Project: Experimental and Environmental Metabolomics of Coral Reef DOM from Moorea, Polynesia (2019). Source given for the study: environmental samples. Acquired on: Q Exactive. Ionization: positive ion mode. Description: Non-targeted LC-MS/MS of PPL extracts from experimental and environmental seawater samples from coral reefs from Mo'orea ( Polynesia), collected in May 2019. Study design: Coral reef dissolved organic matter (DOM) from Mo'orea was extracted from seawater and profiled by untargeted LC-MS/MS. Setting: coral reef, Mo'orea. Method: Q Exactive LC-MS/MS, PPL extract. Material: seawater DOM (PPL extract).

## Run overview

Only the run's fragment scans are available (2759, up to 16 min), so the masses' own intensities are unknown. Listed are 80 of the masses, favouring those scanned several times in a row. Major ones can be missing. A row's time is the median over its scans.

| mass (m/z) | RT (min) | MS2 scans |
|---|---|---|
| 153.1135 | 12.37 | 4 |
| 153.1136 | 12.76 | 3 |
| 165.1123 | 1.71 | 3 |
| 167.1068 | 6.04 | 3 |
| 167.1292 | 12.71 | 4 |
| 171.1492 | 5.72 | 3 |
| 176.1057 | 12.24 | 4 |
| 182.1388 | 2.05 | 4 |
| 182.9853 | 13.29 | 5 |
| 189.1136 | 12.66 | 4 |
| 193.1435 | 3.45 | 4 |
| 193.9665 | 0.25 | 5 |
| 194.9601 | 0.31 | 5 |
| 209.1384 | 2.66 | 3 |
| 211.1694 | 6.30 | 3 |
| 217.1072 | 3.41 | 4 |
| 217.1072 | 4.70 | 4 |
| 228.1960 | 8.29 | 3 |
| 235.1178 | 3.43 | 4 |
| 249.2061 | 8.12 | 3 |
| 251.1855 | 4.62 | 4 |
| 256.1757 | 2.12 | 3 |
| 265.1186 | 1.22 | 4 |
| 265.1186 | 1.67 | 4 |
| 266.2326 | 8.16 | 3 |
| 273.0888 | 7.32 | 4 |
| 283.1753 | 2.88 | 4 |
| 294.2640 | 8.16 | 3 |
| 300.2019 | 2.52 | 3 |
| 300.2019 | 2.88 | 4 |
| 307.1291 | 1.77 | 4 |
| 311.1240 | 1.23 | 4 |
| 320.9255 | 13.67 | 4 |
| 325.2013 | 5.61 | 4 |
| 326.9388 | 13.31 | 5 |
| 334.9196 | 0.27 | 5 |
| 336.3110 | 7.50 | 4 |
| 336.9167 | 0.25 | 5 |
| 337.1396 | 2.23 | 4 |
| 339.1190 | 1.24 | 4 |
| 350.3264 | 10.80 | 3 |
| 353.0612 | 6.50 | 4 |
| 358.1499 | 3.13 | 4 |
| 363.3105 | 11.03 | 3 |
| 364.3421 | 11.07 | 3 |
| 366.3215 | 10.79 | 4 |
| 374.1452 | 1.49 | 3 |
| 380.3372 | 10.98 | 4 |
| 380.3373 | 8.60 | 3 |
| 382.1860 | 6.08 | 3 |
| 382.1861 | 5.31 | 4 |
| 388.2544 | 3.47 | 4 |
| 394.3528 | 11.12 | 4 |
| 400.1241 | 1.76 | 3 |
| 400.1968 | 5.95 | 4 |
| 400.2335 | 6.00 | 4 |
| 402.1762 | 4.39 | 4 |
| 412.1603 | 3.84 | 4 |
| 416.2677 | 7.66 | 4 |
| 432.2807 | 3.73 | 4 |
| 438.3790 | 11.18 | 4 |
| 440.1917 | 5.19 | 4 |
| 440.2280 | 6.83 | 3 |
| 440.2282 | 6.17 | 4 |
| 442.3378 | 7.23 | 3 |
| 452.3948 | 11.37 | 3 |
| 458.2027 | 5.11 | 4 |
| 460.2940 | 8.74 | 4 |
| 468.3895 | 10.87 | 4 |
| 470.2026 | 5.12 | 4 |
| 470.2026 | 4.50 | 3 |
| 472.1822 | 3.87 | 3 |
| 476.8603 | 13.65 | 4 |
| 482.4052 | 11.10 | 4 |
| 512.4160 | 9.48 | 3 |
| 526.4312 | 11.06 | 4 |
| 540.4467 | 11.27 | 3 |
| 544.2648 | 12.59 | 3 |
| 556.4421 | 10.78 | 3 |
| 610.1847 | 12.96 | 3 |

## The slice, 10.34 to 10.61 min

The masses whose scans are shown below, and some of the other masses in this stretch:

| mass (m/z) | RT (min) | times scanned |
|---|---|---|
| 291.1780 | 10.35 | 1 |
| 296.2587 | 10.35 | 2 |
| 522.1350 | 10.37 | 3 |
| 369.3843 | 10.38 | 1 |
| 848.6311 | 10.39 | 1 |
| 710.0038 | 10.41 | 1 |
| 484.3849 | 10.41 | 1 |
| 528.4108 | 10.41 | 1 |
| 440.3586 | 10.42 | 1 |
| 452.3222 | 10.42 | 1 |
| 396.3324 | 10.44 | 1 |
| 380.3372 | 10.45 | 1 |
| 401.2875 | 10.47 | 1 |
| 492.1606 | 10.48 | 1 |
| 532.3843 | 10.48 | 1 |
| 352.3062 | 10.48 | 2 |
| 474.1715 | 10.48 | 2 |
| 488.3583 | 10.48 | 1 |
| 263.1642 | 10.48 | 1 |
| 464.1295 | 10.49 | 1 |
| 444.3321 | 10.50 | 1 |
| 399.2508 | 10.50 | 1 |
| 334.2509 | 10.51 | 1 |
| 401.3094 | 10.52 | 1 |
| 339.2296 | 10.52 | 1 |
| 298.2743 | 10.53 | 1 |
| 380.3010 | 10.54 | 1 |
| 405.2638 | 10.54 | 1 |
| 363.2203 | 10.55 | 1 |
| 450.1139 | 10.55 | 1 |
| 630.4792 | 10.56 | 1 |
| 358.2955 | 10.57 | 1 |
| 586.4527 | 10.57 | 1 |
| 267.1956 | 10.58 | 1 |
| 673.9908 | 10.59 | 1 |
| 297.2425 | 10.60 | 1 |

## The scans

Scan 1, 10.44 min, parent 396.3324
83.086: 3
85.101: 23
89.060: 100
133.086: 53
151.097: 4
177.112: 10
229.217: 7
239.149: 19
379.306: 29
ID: Tentatively 2-[2-[2-[2-(2-decoxyethoxy)ethoxy]ethoxy]ethoxy]ethanol, CCCCCCCCCCOCCOCCOCCOCCOCCO or a related isomer (C20H42O6, [M+NH4]+). Confidence 0.51. Likely class: Organooxygen compounds.
Peak formulas, by exact mass: 85.101 C6H13+; 89.060 C4H9O2+; 133.086 C6H13O3+; 177.112 C8H17O4+; 239.149 C10H23O6+; 379.306 C20H43O6+ (NH3 lost)

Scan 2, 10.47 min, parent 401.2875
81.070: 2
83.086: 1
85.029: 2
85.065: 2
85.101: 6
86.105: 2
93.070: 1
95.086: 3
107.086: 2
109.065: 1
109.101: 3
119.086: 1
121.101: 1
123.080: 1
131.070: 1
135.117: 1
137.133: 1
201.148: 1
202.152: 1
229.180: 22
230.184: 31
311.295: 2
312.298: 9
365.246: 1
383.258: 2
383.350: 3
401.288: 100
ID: Elutes with scan 1, and the two masses fit one molecule, C20H42O6, as [M+NH4]+ there and [M+Na]+ here. That would make the ion C20H42NaO6+.

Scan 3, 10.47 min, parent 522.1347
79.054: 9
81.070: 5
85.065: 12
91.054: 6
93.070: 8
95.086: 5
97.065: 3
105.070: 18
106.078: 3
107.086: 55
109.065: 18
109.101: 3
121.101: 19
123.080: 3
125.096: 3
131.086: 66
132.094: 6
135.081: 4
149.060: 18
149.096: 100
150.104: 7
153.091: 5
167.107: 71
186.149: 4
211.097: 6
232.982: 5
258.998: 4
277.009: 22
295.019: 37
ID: Low-mass fragments fit 167.107 C10H15O2+, 149.096 C10H13O+, 131.086 C10H11+, 121.101 C9H13+, 109.065 C7H9O+, 107.086 C8H11+, 105.070 C8H9+, 93.070 C7H9+, 91.054 C7H7+, 85.065 C5H9O+, 79.054 C6H7+. Formula candidates: C18H30NNaO13P+, score 0.26. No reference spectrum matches.

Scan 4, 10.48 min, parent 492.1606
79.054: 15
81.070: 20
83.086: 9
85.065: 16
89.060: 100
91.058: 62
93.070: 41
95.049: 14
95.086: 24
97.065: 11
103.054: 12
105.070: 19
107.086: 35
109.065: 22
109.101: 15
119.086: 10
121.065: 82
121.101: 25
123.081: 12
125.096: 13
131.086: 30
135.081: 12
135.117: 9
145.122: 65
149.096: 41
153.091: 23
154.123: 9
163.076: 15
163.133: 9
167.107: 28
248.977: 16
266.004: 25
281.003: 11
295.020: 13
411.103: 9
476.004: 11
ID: Low-mass fragments fit 163.133 C8H19O3+, 154.123 C9H16NO+, 149.096 C10H13O+, 145.122 C8H17O2+, 135.117 C10H15+, 135.081 C9H11O+, 131.086 C10H11+, 125.096 C8H13O+, 123.081 C8H11O+, 121.101 C9H13+, 121.065 C8H9O+, 119.086 C9H11+, 109.101 C8H13+, 109.065 C7H9O+, 107.086 C8H11+, 105.070 C8H9+, 103.054 C8H7+, 97.065 C6H9O+, 95.086 C7H11+, 95.049 C6H7O+, 93.070 C7H9+, 89.060 C4H9O2+, 85.065 C5H9O+, 83.086 C6H11+, 81.070 C6H9+, 79.054 C6H7+. Often a marker: 89.060 (polyethylene glycol unit); isomers are possible. Formula candidates: C25H31ClNO5S+, score 0.09. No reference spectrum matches.

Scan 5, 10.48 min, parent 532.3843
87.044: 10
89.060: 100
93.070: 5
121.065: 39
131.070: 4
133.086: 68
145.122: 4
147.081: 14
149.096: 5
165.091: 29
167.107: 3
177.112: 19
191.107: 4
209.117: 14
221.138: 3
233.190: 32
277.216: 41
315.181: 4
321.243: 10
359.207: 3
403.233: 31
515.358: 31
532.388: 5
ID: Likely CC(C)(C)CC(C)(C)c1ccc(OCCOCCOCCOCCOCCOCCOCCO)cc1 (C28H50O8, [M+NH4]+). Confidence 0.78. Likely class: Benzene and substituted derivatives.
Peak formulas, by exact mass: 87.044 C4H7O2+; 93.070 C7H9+; 121.065 C8H9O+; 147.081 C10H11O+; 149.096 C10H13O+; 165.091 C10H13O2+; 191.107 C12H15O2+; 209.117 C12H17O3+; 233.190 C16H25O+ from *CCOc1ccc(C(C)(C)CC(C)(C)C)cc1; 277.216 C18H29O2+ from *CCOCCOc1ccc(C(C)(C)CC(C)(C)C)cc1; 403.233 C20H35O8+ from *c1ccc(OCCOCCOCCOCCOCCOCCOCCO)cc1; 515.358 C28H51O8+ (NH3 lost); 532.388 C28H54NO8+ (precursor)
Ranked candidates for C28H50O8 [M+NH4]+: CC(C)(C)CC(C)(C)c1ccc(OCCOCCOCCOCCOCCOCCOCCO)cc1 0.78; none of these 0.22

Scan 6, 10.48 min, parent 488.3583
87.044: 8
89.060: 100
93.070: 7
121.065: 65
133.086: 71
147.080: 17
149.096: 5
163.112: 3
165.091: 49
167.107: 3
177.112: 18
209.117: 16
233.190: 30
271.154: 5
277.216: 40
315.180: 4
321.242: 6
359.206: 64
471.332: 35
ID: Likely CC(C)(C)CC(C)(C)c1ccc(OCCOCCOCCOCCOCCOCCO)cc1 (C26H46O7, [M+NH4]+). Confidence 0.78. Likely class: Benzene and substituted derivatives.
Peak formulas, by exact mass: 87.044 C4H7O2+; 93.070 C7H9+; 121.065 C8H9O+; 147.080 C10H11O+; 149.096 C10H13O+; 165.091 C10H13O2+; 209.117 C12H17O3+; 233.190 C16H25O+ from *CCOc1ccc(C(C)(C)CC(C)(C)C)cc1; 271.154 C14H23O5+; 359.206 C18H31O7+ from *c1ccc(OCCOCCOCCOCCOCCOCCO)cc1; 471.332 C26H47O7+ (NH3 lost)
Ranked candidates for C26H46O7 [M+NH4]+: CC(C)(C)CC(C)(C)c1ccc(OCCOCCOCCOCCOCCOCCO)cc1 0.78; none of these 0.22

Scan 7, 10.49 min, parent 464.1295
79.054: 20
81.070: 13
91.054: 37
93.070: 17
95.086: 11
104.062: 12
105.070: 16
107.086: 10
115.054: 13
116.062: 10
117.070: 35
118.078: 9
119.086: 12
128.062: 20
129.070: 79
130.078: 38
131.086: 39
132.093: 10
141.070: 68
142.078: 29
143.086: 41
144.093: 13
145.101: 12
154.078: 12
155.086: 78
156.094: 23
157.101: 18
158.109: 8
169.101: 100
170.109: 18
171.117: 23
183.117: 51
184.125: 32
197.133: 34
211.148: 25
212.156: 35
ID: Low-mass fragments fit 171.117 C13H15+, 169.101 C13H13+, 157.101 C12H13+, 155.086 C12H11+, 145.101 C11H13+, 143.086 C11H11+, 141.070 C11H9+, 131.086 C10H11+, 129.070 C10H9+, 119.086 C9H11+, 117.070 C9H9+, 115.054 C9H7+, 107.086 C8H11+, 105.070 C8H9+, 95.086 C7H11+, 93.070 C7H9+, 91.054 C7H7+, 81.070 C6H9+, 79.054 C6H7+. Often a marker: 91.054 (benzyl or tropylium); isomers are possible. Formula candidates: C16H28NNaO11P+, score 0.13; C20H22N3O10+, score 0.10. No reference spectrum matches.

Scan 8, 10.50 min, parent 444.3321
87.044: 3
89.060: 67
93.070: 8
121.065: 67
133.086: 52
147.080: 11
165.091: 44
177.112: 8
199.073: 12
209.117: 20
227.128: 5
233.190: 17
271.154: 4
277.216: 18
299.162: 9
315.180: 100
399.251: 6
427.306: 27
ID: Likely CC(C)(C)CC(C)(C)c1ccc(OCCOCCOCCOCCOCCO)cc1 (C24H42O6, [M+NH4]+). Confidence 0.76. Likely class: Benzene and substituted derivatives.
Peak formulas, by exact mass: 93.070 C7H9+; 121.065 C8H9O+; 147.080 C10H11O+; 165.091 C10H13O2+; 209.117 C12H17O3+; 227.128 C12H19O4+; 233.190 C16H25O+ from *CCOc1ccc(C(C)(C)CC(C)(C)C)cc1; 315.180 C16H27O6+ from *c1ccc(OCCOCCOCCOCCOCCO)cc1; 427.306 C24H43O6+ (NH3 lost)
Ranked candidates for C24H42O6 [M+NH4]+: CC(C)(C)CC(C)(C)c1ccc(OCCOCCOCCOCCOCCO)cc1 0.76; none of these 0.24

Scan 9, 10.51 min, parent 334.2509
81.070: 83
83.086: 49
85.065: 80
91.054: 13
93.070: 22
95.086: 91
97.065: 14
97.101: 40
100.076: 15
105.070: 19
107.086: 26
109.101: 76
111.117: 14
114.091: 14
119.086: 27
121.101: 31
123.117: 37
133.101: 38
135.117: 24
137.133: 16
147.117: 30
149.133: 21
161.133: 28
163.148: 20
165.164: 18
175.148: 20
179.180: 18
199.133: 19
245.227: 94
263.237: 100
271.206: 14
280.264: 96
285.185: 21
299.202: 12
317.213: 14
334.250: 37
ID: Low-mass fragments fit 165.164 C12H21+, 163.148 C12H19+, 161.133 C12H17+, 149.133 C11H17+, 147.117 C11H15+, 137.133 C10H17+, 135.117 C10H15+, 133.101 C10H13+, 123.117 C9H15+, 121.101 C9H13+, 119.086 C9H11+, 114.091 C6H12NO+, 111.117 C8H15+, 109.101 C8H13+, 107.086 C8H11+, 105.070 C8H9+, 100.076 C5H10NO+, 97.101 C7H13+, 97.065 C6H9O+, 95.086 C7H11+, 93.070 C7H9+, 91.054 C7H7+, 85.065 C5H9O+, 83.086 C6H11+, 81.070 C6H9+. Formula: undetermined. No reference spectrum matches.

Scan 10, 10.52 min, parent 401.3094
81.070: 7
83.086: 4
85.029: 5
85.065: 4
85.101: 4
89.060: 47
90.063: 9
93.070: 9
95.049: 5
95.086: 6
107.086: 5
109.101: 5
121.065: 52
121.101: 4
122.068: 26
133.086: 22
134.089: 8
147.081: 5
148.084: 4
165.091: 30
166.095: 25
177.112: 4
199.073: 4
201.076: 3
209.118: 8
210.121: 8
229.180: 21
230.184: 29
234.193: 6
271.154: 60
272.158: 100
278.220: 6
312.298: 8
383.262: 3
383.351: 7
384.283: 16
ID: C22H42NO5+; most likely C22H38O5 as [M+NH4]+. No structure assigned. What was isolated is the M+1 isotope of that ion. Confidence 0.92.

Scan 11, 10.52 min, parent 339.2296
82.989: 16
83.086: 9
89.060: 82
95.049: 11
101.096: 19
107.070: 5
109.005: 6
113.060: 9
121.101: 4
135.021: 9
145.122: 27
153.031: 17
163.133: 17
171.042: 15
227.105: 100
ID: Ion formula probably C16H36O5P+. Confidence 0.88. Likely class: Organooxygen compounds.
Peak formulas, by exact mass: 82.989 H4O3P+; 83.086 C6H11+; 89.060 C4H9O2+; 95.049 C6H7O+; 101.096 C6H13O+; 109.005 C2H6O3P+; 113.060 C6H9O2+; 135.021 C4H8O3P+; 145.122 C8H17O2+; 153.031 C4H10O4P+; 171.042 C4H12O5P+; 227.105 C8H20O5P+

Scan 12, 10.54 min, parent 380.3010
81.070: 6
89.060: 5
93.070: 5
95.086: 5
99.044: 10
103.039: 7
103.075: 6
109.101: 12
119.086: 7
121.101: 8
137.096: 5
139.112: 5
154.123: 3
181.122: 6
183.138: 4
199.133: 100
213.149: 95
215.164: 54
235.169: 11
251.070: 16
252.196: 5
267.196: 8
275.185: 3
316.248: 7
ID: C19H42NO6+; most likely C19H38O6 as [M+NH4]+. No structure assigned. Much of the strong signal is not assigned to this ion.

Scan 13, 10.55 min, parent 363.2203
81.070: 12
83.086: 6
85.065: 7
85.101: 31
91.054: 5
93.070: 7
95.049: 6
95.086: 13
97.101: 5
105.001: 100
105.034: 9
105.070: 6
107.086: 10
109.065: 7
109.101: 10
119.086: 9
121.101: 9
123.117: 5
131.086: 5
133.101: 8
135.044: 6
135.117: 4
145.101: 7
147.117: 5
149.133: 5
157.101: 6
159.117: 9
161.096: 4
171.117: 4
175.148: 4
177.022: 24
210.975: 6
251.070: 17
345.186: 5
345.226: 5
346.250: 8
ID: C18H35O5S+; most likely C18H34O5S as [M+H]+. No structure assigned. This scan alone may not settle the call. Confidence 0.79.
Peak formulas, by exact mass: 81.070 C6H9+; 83.086 C6H11+; 85.065 C5H9O+; 85.101 C6H13+; 91.054 C7H7+; 93.070 C7H9+; 95.049 C6H7O+; 95.086 C7H11+; 97.101 C7H13+; 105.001 C3H5O2S+; 105.034 C7H5O+; 105.070 C8H9+; 107.086 C8H11+; 109.065 C7H9O+; 109.101 C8H13+; 119.086 C9H11+; 121.101 C9H13+; 123.117 C9H15+; 131.086 C10H11+; 133.101 C10H13+; 135.044 C8H7O2+; 135.117 C10H15+; 145.101 C11H13+; 147.117 C11H15+; 149.133 C11H17+; 157.101 C12H13+; 159.117 C12H15+; 161.096 C11H13O+; 171.117 C13H15+; 175.148 C13H19+; 177.022 C6H9O4S+

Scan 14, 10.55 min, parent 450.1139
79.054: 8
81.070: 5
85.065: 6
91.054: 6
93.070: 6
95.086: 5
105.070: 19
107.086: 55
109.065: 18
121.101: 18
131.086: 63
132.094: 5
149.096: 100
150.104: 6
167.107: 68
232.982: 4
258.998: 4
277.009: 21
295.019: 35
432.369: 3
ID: Low-mass fragments fit 149.096 C10H13O+, 131.086 C10H11+, 121.101 C9H13+, 109.065 C7H9O+, 107.086 C8H11+, 105.070 C8H9+, 93.070 C7H9+, 91.054 C7H7+, 85.065 C5H9O+, 79.054 C6H7+. Formula candidates: C15H26NNaO11P+, score 0.17; C19H20N3O10+, score 0.14. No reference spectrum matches.

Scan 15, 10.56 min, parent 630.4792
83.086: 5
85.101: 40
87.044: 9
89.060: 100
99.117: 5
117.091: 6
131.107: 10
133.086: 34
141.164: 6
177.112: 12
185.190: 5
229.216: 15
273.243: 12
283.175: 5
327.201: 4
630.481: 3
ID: Tentatively CCCCCCCCCCCOCCOCCOCCOCCOCCOCCOCCOCCOCCOCCO or a related isomer (C31H64O11, [M+NH4]+). Confidence 0.52. Likely class: Organooxygen compounds.
Peak formulas, by exact mass: 83.086 C6H11+; 85.101 C6H13+; 87.044 C4H7O2+; 89.060 C4H9O2+; 99.117 C7H15+; 117.091 C6H13O2+; 131.107 C7H15O2+; 133.086 C6H13O3+; 141.164 C10H21+; 177.112 C8H17O4+; 185.190 C12H25O+; 229.216 C14H29O2+; 273.243 C16H33O3+; 283.175 C12H27O7+; 327.201 C14H31O8+; 630.481 C31H68NO11+ (precursor)

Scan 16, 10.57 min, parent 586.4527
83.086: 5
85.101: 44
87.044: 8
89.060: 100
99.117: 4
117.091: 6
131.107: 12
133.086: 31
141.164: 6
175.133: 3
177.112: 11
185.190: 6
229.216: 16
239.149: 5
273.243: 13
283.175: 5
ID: Tentatively CCCCCCCCCCCOCCOCCOCCOCCOCCOCCOCCOCCOCCO or a related isomer (C29H60O10, [M+NH4]+). Confidence 0.51. Likely class: Organooxygen compounds.
Peak formulas, by exact mass: 83.086 C6H11+; 85.101 C6H13+; 87.044 C4H7O2+; 89.060 C4H9O2+; 99.117 C7H15+; 117.091 C6H13O2+; 131.107 C7H15O2+; 133.086 C6H13O3+; 141.164 C10H21+; 177.112 C8H17O4+; 185.190 C12H25O+; 229.216 C14H29O2+; 239.149 C10H23O6+; 273.243 C16H33O3+; 283.175 C12H27O7+

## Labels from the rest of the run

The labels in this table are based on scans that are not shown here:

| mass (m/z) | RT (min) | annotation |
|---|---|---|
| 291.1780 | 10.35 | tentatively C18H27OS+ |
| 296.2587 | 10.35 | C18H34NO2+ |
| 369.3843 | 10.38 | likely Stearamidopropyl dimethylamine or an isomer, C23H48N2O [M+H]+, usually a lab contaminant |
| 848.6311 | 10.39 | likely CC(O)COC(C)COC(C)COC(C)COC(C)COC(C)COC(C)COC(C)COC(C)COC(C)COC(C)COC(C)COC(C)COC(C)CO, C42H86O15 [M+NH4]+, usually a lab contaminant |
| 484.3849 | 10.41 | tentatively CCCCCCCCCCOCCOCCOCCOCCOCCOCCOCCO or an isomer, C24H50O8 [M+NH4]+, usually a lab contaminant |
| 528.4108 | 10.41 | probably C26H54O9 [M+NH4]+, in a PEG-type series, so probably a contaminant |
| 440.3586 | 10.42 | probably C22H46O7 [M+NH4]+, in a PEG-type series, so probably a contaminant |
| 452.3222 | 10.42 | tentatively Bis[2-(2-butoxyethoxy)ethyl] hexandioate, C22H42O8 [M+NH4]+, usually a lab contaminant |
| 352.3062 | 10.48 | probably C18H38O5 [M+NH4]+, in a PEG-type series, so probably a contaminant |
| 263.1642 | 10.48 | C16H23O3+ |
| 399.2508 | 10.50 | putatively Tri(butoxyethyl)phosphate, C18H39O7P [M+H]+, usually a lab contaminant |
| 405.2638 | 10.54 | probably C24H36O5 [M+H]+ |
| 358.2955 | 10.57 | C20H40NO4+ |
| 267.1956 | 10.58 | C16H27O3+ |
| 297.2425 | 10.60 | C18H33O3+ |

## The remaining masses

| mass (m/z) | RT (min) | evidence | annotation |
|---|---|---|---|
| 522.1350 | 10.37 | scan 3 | not assigned |
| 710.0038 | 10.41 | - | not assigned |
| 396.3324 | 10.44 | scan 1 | tentatively 2-[2-[2-[2-(2-decoxyethoxy)ethoxy]ethoxy]ethoxy]ethanol or an isomer, C20H42O6 [M+NH4]+, usually a lab contaminant |
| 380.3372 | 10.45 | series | probably a PEG-type polymer or detergent, one of a series 44.026 Da apart in neutral mass |
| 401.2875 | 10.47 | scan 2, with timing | probably [M+Na]+ of the molecule that gives 396.3324 (C20H42O6), usually a lab contaminant |
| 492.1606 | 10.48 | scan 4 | not assigned |
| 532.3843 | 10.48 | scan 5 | likely CC(C)(C)CC(C)(C)c1ccc(OCCOCCOCCOCCOCCOCCOCCO)cc1, C28H50O8 [M+NH4]+, usually a lab contaminant |
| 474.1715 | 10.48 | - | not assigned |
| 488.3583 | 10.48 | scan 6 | likely CC(C)(C)CC(C)(C)c1ccc(OCCOCCOCCOCCOCCOCCO)cc1, C26H46O7 [M+NH4]+, usually a lab contaminant |
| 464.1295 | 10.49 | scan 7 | not assigned |
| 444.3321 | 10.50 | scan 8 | likely CC(C)(C)CC(C)(C)c1ccc(OCCOCCOCCOCCOCCO)cc1, C24H42O6 [M+NH4]+, usually a lab contaminant |
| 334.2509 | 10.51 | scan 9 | not assigned |
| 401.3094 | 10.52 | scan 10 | perhaps an isotope peak of C22H42NO5+ |
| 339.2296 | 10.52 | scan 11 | tentatively C16H36O5P+ |
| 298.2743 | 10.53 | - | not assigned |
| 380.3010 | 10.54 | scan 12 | probably C19H38O6 [M+NH4]+ (the spectrum may be mixed) |
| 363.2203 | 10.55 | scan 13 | probably C18H34O5S [M+H]+ |
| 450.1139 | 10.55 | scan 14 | not assigned |
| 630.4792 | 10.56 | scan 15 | tentatively CCCCCCCCCCCOCCOCCOCCOCCOCCOCCOCCOCCOCCOCCO or an isomer, C31H64O11 [M+NH4]+, usually a lab contaminant |
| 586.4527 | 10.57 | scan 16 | tentatively CCCCCCCCCCCOCCOCCOCCOCCOCCOCCOCCOCCOCCO or an isomer, C29H60O10 [M+NH4]+, usually a lab contaminant |
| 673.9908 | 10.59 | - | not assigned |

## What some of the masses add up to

- At 10.44 min, 2 masses probably come from one molecule, tentatively 2-[2-[2-[2-(2-decoxyethoxy)ethoxy]ethoxy]ethoxy]ethanol or an isomer (C20H42O6), usually a lab contaminant: 396.3324 [M+NH4]+ and 401.2875 [M+Na]+.